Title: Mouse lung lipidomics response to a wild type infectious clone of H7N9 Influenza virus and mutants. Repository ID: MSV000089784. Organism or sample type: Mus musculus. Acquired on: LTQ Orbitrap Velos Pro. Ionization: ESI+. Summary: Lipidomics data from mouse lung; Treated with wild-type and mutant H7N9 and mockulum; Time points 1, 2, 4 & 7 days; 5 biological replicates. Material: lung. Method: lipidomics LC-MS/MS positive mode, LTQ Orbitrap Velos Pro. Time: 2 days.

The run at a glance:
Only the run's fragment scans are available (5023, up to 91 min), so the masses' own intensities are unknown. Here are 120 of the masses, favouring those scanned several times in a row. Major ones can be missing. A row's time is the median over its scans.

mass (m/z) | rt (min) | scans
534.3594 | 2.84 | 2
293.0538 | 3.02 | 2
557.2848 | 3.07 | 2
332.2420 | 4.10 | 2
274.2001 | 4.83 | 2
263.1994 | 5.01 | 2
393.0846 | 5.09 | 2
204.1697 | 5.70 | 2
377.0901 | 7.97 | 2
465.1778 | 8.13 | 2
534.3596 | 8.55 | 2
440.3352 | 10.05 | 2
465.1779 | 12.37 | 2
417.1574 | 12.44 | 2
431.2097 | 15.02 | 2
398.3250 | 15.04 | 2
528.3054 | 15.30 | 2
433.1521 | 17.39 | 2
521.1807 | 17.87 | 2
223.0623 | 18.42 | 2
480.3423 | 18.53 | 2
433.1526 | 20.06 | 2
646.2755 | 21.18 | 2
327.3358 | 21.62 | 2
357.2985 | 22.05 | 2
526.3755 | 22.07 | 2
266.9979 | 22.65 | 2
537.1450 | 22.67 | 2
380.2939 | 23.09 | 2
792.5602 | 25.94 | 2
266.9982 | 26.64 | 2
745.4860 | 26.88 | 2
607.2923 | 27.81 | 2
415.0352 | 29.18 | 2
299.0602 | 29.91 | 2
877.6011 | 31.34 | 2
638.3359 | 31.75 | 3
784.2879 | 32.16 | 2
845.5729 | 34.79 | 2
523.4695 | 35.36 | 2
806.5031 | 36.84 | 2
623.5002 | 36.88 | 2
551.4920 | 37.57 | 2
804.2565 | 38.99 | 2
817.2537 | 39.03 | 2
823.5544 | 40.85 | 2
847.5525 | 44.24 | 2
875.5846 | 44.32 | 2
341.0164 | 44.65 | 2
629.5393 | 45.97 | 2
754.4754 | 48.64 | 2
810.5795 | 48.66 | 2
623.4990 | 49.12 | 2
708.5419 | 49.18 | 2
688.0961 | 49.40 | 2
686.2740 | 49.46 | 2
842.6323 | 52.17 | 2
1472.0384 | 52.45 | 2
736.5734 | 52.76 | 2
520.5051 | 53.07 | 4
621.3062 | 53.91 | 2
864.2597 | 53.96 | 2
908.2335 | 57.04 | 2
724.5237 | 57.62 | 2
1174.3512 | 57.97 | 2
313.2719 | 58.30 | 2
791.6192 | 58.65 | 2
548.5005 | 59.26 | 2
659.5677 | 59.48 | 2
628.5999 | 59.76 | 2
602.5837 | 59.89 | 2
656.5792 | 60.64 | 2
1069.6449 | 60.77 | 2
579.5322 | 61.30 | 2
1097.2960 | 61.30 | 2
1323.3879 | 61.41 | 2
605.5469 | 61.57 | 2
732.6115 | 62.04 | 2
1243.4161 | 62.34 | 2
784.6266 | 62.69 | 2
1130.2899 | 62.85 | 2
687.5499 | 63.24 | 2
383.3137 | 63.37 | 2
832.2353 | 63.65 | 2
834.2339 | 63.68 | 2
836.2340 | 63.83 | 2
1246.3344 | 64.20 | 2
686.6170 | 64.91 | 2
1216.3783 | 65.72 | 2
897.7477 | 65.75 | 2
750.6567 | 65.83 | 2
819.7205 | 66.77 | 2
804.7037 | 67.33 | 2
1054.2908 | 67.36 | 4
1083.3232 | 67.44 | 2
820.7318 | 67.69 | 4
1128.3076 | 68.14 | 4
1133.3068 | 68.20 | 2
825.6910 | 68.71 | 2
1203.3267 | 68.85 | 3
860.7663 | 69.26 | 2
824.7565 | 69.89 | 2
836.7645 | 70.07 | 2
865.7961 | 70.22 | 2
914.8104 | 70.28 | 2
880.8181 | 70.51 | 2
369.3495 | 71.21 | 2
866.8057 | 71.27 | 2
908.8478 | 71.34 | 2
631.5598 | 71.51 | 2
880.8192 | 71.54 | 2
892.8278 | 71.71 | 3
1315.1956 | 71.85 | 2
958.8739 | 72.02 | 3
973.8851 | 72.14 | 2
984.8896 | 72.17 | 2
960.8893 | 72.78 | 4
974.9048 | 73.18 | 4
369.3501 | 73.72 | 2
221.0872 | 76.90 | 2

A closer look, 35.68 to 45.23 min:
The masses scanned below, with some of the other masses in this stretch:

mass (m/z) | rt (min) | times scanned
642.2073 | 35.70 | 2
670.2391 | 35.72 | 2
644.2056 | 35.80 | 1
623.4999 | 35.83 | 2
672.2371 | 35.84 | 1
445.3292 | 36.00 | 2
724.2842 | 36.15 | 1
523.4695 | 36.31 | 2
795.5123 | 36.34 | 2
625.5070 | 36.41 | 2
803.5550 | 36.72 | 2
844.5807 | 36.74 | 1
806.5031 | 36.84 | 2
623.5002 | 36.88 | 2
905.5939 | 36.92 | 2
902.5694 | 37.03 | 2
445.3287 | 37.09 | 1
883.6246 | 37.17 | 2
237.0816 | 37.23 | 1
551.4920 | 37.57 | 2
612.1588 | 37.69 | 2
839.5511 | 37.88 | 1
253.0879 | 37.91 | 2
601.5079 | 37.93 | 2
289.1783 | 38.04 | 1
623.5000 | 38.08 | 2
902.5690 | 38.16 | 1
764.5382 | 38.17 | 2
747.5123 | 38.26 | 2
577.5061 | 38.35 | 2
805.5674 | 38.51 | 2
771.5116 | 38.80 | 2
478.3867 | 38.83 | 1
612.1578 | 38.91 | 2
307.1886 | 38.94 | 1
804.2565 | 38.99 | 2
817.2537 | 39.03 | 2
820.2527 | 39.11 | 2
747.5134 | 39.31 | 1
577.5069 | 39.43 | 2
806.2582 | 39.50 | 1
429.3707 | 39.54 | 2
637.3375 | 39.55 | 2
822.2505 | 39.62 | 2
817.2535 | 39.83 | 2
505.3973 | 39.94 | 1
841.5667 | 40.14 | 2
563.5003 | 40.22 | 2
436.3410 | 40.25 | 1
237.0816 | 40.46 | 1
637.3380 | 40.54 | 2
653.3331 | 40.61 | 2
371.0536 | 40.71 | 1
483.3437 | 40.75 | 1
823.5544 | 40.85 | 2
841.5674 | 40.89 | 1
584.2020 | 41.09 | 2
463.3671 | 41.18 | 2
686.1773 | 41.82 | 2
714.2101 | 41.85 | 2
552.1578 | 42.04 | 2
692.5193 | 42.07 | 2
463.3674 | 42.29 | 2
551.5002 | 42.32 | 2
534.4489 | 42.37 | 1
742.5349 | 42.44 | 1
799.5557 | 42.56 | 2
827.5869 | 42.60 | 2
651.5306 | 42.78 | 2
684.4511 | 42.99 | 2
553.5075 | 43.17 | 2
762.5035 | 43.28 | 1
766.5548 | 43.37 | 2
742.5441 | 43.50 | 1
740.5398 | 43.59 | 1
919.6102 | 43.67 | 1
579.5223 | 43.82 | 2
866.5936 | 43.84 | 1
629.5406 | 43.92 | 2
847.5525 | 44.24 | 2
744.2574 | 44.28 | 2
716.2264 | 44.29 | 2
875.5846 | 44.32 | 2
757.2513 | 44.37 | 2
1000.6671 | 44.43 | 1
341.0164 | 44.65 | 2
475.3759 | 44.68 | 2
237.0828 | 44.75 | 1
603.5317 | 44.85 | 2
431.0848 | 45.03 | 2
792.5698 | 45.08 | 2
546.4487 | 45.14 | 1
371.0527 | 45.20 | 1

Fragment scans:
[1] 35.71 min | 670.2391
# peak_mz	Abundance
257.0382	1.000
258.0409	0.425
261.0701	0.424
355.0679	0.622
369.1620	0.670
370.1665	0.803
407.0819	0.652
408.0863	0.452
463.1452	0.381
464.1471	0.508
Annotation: Reads as siloxane background ion. This scan alone may not settle the call.

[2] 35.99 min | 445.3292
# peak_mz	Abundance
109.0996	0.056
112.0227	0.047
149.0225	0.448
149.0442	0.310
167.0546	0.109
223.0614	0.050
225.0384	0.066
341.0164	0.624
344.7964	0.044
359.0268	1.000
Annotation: Reads as siloxane background ion.

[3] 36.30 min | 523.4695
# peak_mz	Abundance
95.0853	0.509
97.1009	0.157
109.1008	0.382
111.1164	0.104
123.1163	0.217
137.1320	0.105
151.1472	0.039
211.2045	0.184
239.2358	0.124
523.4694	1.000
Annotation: Assigned product ions: 109.1008 C8H13+, 95.0853 C7H11+. Ion formula probably C33H63O4+.

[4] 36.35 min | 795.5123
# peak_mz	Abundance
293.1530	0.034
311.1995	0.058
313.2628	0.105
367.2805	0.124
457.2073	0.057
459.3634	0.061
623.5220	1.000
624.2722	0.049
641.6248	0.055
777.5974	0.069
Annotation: Ion C44H76O10P+, likely [M+H-H2O]+ of C44H77O11P; structure open. This scan alone may not settle the call.

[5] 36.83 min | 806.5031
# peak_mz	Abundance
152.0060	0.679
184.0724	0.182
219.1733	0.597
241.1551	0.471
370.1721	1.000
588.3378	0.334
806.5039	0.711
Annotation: [M+Na]+ of C48H69N3O6; a weak lead is CC(C)Cc1cc(Cn2c(=O)n(Cc3cc(CC(C)C)c(O)c(C(C)(C)C)c3)c(=O)n(Cc3cc(CC(C)C)c(O)c(C(C)(C)C)c3)c2=O)cc(C(C)(C)C)c1O or something close to it.

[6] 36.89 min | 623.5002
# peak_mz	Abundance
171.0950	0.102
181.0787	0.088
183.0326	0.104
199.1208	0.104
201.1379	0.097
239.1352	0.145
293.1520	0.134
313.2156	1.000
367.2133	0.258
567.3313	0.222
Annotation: Ion C41H67O4+, likely [M+H-H2O]+ of C41H68O5; structure open. This scan alone may not settle the call.

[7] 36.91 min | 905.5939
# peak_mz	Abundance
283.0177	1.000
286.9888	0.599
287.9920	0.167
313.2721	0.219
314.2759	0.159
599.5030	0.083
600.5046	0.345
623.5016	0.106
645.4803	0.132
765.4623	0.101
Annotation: No confident match or formula.

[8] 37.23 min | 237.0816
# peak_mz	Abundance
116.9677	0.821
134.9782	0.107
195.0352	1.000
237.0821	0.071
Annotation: Reads as inorganic or metal-containing ion.

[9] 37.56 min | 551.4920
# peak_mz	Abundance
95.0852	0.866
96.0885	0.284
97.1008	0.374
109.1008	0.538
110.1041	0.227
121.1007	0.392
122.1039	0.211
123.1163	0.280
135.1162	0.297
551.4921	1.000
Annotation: Ion formula probably C35H65O4+.

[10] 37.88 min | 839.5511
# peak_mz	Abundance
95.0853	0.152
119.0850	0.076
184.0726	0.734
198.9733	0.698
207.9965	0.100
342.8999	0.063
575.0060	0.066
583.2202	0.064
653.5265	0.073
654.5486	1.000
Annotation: Tentatively the lipid PS 39:6 (C45H76NO10P, [M+NH4]+). This scan alone may not settle the call.

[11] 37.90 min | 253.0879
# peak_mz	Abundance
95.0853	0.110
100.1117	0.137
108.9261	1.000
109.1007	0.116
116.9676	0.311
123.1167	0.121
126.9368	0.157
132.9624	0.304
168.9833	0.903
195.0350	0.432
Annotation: Low-mass fragments fit 123.1167 C9H15+, 109.1007 C8H13+, 95.0853 C7H11+.

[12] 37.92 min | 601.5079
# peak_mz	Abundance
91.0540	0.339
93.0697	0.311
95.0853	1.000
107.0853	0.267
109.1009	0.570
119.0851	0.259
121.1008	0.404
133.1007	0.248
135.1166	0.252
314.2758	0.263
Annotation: Low-mass fragments fit 121.1008 C9H13+, 109.1009 C8H13+, 95.0853 C7H11+, 93.0697 C7H9+, 91.0540 C7H7+. Commonly read as 91.0540 (benzyl or tropylium), though other structures fit.

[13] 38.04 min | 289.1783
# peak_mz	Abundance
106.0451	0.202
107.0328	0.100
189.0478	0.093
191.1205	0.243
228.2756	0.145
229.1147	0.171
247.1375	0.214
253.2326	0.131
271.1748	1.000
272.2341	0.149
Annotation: Ion formula probably C18H25O3+. Some main peaks are unassigned, so the spectrum may be mixed.

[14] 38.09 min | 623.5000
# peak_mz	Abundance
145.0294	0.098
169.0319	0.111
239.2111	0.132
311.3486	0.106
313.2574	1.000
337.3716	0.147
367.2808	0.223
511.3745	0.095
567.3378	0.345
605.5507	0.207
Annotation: The ion is C41H67O4+. This scan alone may not settle the call. Some main peaks are unassigned, so the spectrum may be mixed.

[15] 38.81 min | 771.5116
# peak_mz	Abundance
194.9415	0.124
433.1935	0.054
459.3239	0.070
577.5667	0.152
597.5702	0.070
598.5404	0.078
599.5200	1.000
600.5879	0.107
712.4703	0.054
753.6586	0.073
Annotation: Ion formula probably C42H76O10P+. Another ion of the same compound would help confirm this.

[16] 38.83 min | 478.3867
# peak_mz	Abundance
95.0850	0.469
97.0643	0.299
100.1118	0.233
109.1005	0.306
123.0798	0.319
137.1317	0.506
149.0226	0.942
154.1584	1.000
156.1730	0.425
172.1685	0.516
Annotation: Low-mass fragments fit 154.1584 C10H20N+, 137.1317 C10H17+, 109.1005 C8H13+, 100.1118 C6H14N+, 95.0850 C7H11+.

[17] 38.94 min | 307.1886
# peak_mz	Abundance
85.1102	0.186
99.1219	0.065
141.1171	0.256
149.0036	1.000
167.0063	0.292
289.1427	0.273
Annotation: Ion formula probably C18H27O4+. Another ion of the same compound would help confirm this. Some main peaks are unassigned, so the spectrum may be mixed.

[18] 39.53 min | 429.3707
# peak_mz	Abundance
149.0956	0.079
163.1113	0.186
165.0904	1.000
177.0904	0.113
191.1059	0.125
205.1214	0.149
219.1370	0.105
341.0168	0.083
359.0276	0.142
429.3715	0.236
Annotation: Assigned ions: 219.1370 C14H19O2+, 205.1214 C13H17O2+, 191.1059 C12H15O2+, 177.0904 C11H13O2+, 165.0904 C10H13O2+, 163.1113 C11H15O+. The ion is C29H49O2+.

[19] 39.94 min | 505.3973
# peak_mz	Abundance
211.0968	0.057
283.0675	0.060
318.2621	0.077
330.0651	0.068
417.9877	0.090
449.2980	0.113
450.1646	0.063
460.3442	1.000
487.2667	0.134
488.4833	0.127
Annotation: Ion formula probably C30H53N2O4+. Another ion of the same compound would help confirm this.

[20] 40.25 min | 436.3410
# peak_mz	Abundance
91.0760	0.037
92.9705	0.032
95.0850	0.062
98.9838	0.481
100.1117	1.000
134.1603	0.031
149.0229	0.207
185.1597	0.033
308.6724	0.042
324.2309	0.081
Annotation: Low-mass fragments fit 100.1117 C6H14N+, 95.0850 C7H11+.

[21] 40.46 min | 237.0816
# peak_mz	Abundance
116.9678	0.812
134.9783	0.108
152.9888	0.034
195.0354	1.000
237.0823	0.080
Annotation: Reads as inorganic or metal-containing ion.

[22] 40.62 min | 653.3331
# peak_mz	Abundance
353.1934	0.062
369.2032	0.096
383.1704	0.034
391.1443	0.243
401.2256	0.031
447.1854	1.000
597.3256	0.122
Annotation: Level 4: C36H41FN8O3 | [M+H]+.

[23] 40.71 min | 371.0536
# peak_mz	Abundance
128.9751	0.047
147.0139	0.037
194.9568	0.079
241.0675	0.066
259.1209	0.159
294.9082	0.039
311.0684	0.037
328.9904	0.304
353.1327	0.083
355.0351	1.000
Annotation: Reads as metal adduct ion. This scan alone may not settle the call.

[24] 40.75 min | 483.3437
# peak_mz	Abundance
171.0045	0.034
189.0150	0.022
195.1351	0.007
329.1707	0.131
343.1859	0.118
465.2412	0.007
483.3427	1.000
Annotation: Ion C29H48NaO4+, likely [M+Na]+ of C29H48O4; structure open.
Chance of each structure for C29H48O4 [M+Na]+:
- 1-O-decyl 2-O-undecyl benzene-1,2-dicarboxylate, CCCCCCCCCCCOC(=O)c1ccccc1C(=O)OCCCCCCCCCC, p=0.27
- 1-O-decyl 2-O-(9-methyldecyl) benzene-1,2-dicarboxylate, CCCCCCCCCCOC(=O)c1ccccc1C(=O)OCCCCCCCCC(C)C, p=0.10
- CC(C)CCCCCCCCOC(=O)c1ccccc1C(=O)OCCCCCCCC(C)C, p=0.07
- 2-O-(8-methylnonyl) 1-O-undecyl benzene-1,2-dicarboxylate, CCCCCCCCCCCOC(=O)c1ccccc1C(=O)OCCCCCCCC(C)C, p=0.05
- something else, p=0.51

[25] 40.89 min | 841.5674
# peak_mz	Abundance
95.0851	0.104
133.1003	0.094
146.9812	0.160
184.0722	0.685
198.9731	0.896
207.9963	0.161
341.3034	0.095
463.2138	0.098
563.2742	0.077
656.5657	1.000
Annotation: Low-mass fragments fit 133.1003 C10H13+, 95.0851 C7H11+.

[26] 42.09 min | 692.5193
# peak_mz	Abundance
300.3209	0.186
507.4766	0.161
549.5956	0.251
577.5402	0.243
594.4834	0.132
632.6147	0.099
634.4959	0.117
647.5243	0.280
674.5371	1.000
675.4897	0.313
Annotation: The ion is C37H75NO8P+. This scan alone may not settle the call.

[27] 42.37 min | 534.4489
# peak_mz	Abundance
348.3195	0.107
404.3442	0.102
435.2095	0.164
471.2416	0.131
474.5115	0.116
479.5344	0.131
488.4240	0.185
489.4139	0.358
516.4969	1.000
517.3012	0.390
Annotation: Ion formula probably C33H60NO4+. Some main peaks are unassigned, so the spectrum may be mixed.

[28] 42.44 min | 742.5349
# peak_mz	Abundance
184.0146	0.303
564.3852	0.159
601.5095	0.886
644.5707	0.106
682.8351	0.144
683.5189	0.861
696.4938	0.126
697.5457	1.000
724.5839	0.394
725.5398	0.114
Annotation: Mass differences fit C2H6O to 696.4938. Assigned product ions: 696.4938 C39H71NO7P+, 184.0146 C7H7NO3P+. Ion formula probably C41H77NO8P+.

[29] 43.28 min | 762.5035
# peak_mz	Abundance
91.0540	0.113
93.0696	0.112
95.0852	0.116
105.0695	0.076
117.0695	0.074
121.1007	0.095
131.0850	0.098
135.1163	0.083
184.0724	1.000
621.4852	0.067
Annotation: The ion is C43H73NO8P+.

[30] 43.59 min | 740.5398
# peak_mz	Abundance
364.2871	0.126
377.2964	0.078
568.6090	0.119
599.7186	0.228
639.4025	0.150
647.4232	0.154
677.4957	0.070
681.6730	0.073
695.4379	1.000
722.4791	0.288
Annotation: Ion formula probably C38H79NO10P+. Some main peaks are unassigned, so the spectrum may be mixed.

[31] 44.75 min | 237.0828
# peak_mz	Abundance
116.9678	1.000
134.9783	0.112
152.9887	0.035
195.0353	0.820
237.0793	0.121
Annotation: Reads as inorganic or metal-containing ion.

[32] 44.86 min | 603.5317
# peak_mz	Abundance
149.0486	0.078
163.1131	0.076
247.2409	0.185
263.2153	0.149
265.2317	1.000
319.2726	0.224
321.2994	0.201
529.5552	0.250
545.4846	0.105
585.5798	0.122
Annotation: The ion is C39H71O4+. This scan alone may not settle the call. Some main peaks are unassigned, so the spectrum may be mixed.

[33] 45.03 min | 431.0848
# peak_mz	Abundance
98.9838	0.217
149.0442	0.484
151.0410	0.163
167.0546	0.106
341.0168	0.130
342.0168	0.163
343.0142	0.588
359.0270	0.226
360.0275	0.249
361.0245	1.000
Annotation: Reads as metal adduct ion.

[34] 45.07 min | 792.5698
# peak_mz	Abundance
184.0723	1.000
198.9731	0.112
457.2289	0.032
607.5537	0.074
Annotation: Ion C42H83NO10P+, likely [M+H]+ of C42H82NO10P; structure open.

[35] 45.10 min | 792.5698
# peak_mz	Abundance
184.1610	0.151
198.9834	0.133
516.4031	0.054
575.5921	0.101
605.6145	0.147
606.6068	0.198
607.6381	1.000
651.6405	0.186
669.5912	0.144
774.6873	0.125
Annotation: Ion formula probably C42H83NO10P+.

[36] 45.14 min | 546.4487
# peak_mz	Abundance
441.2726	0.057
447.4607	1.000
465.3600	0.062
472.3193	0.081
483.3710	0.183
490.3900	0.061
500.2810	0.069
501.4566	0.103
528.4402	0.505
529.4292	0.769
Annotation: Mass differences fit H2O to 528.4402. Ion formula probably C34H60NO4+.

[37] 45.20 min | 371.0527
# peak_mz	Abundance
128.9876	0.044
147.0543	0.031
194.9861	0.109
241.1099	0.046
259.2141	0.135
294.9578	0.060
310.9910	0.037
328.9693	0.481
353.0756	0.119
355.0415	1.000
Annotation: Reads as metal adduct ion. This scan alone may not settle the call.

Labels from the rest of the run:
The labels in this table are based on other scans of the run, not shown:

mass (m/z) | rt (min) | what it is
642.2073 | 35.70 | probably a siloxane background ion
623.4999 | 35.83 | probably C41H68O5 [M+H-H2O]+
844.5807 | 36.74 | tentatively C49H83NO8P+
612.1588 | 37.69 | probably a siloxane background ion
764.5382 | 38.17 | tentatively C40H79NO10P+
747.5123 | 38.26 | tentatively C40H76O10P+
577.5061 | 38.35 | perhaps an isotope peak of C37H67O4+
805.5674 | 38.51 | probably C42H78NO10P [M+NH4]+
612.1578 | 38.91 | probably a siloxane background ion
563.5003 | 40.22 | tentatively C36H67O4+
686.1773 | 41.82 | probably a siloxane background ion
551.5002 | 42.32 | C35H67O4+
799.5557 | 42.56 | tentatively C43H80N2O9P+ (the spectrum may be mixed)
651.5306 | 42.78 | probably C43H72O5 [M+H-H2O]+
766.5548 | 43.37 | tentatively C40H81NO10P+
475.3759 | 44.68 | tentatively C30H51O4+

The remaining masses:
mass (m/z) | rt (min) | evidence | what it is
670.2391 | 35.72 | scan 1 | probably a siloxane background ion
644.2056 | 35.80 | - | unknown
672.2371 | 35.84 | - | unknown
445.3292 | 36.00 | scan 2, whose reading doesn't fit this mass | unknown
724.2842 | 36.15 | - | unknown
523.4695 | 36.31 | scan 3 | tentatively C33H63O4+
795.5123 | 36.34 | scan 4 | probably C44H77O11P [M+H-H2O]+
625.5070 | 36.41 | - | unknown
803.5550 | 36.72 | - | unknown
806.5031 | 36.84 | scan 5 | tentatively CC(C)Cc1cc(Cn2c(=O)n(Cc3cc(CC(C)C)c(O)c(C(C)(C)C)c3)c(=O)n(Cc3cc(CC(C)C)c(O)c(C(C)(C)C)c3)c2=O)cc(C(C)(C)C)c1O or an isomer, C48H69N3O6 [M+Na]+, usually a lab contaminant
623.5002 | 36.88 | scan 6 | probably C41H68O5 [M+H-H2O]+
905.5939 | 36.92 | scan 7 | unknown
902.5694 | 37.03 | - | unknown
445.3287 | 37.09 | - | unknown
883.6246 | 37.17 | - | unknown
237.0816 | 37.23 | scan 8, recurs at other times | probably an inorganic or metal-containing ion (perhaps background, or a peak's tail)
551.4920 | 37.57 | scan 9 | perhaps an isotope peak of C35H65O4+
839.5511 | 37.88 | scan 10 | tentatively PS 39:6, C45H76NO10P [M+NH4]+
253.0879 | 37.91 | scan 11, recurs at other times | unknown (perhaps background, or a peak's tail)
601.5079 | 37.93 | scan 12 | unknown
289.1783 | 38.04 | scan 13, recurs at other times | tentatively C18H25O3+ (the spectrum may be mixed) (perhaps background, or a peak's tail)
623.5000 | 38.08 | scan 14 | probably C41H67O4+ (the spectrum may be mixed)
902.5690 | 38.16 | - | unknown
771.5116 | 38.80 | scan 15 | tentatively C42H76O10P+
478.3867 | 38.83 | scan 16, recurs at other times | unknown (perhaps background, or a peak's tail)
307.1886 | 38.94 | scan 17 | tentatively C18H27O4+ (the spectrum may be mixed)
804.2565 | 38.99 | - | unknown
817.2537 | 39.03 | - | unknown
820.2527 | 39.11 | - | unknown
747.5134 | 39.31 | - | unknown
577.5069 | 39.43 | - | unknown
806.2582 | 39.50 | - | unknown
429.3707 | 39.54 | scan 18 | C29H49O2+
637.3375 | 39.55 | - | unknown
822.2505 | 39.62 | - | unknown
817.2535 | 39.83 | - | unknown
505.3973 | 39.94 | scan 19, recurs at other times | tentatively C30H53N2O4+ (perhaps background, or a peak's tail)
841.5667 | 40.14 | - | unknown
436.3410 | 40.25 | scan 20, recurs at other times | unknown (perhaps background, or a peak's tail)
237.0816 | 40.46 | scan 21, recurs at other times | probably an inorganic or metal-containing ion (perhaps background, or a peak's tail)
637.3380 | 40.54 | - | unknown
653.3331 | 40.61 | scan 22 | probably C36H41FN8O3 [M+H]+
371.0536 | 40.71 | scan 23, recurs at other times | probably a metal adduct ion (perhaps background, or a peak's tail)
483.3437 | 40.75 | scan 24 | probably C29H48O4 [M+Na]+
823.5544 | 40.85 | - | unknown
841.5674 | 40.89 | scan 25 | unknown
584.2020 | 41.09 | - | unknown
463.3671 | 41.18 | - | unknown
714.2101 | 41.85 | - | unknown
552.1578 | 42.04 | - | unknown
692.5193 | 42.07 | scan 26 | probably C37H75NO8P+
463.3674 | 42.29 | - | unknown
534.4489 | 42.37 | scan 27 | tentatively C33H60NO4+ (the spectrum may be mixed)
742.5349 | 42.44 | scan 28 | tentatively C41H77NO8P+
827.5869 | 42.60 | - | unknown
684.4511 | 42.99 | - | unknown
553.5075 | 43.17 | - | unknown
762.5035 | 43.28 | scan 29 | C43H73NO8P+
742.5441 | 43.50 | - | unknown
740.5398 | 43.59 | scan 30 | tentatively C38H79NO10P+ (the spectrum may be mixed)
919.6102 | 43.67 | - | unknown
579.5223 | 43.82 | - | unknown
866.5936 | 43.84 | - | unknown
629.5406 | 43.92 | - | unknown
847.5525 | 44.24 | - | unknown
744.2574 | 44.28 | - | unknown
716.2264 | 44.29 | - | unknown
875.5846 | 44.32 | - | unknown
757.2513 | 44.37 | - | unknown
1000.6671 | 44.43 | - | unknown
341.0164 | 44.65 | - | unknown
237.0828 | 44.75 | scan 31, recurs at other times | probably an inorganic or metal-containing ion (perhaps background, or a peak's tail)
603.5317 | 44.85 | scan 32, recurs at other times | probably C39H71O4+ (the spectrum may be mixed) (perhaps background, or a peak's tail)
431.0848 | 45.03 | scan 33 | probably a metal adduct ion
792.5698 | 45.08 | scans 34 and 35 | probably C42H82NO10P [M+H]+
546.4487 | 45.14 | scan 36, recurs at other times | tentatively C34H60NO4+ (perhaps background, or a peak's tail)
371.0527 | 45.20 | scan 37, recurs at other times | probably a metal adduct ion (perhaps background, or a peak's tail)